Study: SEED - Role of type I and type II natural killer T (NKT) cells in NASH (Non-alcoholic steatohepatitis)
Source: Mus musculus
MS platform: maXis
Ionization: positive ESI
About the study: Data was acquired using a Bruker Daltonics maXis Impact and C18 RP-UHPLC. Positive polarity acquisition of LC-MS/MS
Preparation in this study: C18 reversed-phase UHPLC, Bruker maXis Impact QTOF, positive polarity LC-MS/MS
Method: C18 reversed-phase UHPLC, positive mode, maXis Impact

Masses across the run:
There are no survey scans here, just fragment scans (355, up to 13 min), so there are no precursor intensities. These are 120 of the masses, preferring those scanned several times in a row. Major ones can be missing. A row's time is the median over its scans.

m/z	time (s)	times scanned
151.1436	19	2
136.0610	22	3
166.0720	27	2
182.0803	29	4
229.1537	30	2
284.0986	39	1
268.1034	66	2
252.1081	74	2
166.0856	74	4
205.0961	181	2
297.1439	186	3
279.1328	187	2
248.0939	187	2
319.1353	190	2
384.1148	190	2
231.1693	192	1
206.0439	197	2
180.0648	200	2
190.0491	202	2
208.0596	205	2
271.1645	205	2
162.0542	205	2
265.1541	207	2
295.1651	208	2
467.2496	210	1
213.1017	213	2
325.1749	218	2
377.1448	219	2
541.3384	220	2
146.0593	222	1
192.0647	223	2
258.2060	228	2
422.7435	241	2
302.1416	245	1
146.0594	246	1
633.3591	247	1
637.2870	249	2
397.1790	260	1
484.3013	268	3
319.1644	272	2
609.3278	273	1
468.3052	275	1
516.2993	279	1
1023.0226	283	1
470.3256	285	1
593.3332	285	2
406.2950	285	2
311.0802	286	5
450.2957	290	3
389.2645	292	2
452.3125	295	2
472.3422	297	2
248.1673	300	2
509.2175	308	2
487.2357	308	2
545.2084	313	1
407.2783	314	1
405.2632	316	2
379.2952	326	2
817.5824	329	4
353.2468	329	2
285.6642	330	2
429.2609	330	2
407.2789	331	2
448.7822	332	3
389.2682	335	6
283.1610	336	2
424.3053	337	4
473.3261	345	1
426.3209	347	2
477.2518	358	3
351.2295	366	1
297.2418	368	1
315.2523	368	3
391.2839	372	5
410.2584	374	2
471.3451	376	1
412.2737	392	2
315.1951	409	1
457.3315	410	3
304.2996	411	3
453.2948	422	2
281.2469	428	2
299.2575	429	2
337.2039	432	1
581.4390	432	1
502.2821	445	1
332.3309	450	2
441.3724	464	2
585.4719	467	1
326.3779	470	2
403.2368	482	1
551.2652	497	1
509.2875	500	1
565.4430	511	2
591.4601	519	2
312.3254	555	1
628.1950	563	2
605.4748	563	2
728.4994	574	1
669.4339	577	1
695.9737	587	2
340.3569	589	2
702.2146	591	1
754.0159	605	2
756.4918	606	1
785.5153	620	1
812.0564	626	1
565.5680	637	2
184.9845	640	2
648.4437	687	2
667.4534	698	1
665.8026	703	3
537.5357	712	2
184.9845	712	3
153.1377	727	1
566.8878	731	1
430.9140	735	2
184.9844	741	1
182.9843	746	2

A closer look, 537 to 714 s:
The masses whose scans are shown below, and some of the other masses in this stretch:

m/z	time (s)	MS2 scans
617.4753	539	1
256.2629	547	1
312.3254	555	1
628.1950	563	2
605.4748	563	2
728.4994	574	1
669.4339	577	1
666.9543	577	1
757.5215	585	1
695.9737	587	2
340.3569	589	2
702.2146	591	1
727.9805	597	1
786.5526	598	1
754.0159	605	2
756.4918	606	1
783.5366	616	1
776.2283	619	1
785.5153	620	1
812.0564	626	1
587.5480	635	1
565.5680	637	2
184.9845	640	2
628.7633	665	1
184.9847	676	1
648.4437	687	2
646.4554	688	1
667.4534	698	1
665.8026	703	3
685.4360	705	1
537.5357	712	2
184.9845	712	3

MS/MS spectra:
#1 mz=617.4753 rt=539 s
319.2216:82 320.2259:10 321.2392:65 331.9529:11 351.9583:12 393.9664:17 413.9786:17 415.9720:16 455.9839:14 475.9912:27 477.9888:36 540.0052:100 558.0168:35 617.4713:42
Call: Ion formula probably C36H66NaO6+. This scan alone may not settle the call. Much of the strong signal is not assigned to this ion.

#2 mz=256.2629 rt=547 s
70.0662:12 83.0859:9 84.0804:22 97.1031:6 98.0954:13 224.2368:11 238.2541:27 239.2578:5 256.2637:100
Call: Losses from the precursor: CH4O to 224.2368. Assigned ions: 98.0954 C6H12N+, 84.0804 C5H10N+. C16H34NO+; most likely C16H33NO as [M+H]+. No structure assigned.

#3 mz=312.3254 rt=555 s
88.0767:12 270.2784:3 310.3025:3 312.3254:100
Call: Losses from the precursor: C3H6 to 270.2784. Composition C20H42NO+; not identified further. This scan alone may not settle the call.

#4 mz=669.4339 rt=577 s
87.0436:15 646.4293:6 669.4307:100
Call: Ion formula probably C40H61O8+. This scan alone may not settle the call.

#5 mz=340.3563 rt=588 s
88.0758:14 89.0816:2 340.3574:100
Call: Ion formula probably C22H46NO+.

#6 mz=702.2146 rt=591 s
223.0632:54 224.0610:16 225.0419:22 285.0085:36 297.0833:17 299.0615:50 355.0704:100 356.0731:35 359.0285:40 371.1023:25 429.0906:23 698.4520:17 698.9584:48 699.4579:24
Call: Reads as siloxane background ion.

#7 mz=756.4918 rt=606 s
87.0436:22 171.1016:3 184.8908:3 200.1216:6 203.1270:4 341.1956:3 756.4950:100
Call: Small ions: 171.1016 C9H15O3+, 87.0436 C4H7O2+. Tentative formulas, best first: C37H74NO12S+ 0.36.

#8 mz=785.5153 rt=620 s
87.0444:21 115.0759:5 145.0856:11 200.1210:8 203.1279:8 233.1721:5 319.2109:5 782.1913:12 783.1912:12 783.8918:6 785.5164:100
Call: Small ions: 145.0856 C7H13O3+, 87.0444 C4H7O2+.

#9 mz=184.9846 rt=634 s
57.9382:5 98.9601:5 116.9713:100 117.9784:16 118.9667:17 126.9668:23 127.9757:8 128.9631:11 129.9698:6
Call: Reads as inorganic or metal-containing ion.

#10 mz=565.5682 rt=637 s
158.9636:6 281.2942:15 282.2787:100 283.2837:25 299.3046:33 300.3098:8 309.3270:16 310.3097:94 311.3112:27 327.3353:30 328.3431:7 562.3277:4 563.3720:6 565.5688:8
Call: [M+H]+ of C36H72N2O2; probably N-[2-(hexadecanoylamino)ethyl]octadecanamide, CCCCCCCCCCCCCCCCCC(=O)NCCNC(=O)CCCCCCCCCCCCCCC or a near isomer.

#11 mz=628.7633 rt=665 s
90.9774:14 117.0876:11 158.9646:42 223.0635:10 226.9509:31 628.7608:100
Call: Reads as inorganic or metal-containing ion.

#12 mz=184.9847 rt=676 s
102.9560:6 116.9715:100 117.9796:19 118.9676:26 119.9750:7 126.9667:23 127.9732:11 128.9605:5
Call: Reads as inorganic or metal-containing ion.

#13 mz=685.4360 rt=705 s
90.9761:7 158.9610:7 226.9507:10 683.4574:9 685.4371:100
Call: Ion formula probably C42H63NaO4P+. This ion alone may not settle the call.

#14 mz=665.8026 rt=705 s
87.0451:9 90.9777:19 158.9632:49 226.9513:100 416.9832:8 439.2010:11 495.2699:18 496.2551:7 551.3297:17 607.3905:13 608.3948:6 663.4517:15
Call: Reads as inorganic or metal-containing ion.

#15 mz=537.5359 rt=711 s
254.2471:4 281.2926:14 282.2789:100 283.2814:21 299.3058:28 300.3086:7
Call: Tentatively N-[2-(hexadecanoylamino)ethyl]hexadecanamide, CCCCCCCCCCCCCCCC(=O)NCCNC(=O)CCCCCCCCCCCCCCC or a related isomer (C34H68N2O2, [M+H]+).

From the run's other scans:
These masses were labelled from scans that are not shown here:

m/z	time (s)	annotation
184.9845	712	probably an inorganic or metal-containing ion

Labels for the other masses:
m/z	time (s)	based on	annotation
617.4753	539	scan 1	tentatively C36H66NaO6+ (the spectrum may be mixed)
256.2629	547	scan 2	probably C16H33NO [M+H]+
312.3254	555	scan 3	probably C20H42NO+
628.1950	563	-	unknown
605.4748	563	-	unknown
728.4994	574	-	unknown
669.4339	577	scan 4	tentatively C40H61O8+
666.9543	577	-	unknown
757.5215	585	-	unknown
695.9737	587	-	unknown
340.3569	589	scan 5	tentatively C22H46NO+
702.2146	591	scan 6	probably a siloxane background ion
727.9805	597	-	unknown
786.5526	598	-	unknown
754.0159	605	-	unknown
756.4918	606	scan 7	unknown
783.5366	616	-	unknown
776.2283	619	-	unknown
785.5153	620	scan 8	unknown
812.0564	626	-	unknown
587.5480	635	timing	probably [M+Na]+ of the molecule that gives 565.5680 (likely N-[2-(hexadecanoylamino)ethyl]octadecanamide or an isomer), usually a lab contaminant
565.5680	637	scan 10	likely N-[2-(hexadecanoylamino)ethyl]octadecanamide or an isomer, C36H72N2O2 [M+H]+, usually a lab contaminant
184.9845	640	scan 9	probably an inorganic or metal-containing ion
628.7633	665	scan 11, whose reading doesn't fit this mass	unknown
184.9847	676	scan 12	probably an inorganic or metal-containing ion
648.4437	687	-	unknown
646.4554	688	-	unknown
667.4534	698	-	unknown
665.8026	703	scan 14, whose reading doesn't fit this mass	unknown
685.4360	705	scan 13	tentatively C42H63NaO4P+
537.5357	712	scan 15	tentatively N-[2-(hexadecanoylamino)ethyl]hexadecanamide or an isomer, C34H68N2O2 [M+H]+, usually a lab contaminant

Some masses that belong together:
- At 637 s, 2 masses probably come from one molecule, likely N-[2-(hexadecanoylamino)ethyl]octadecanamide or an isomer (C36H72N2O2), usually a lab contaminant: 565.5680 [M+H]+ and 587.5480 [M+Na]+.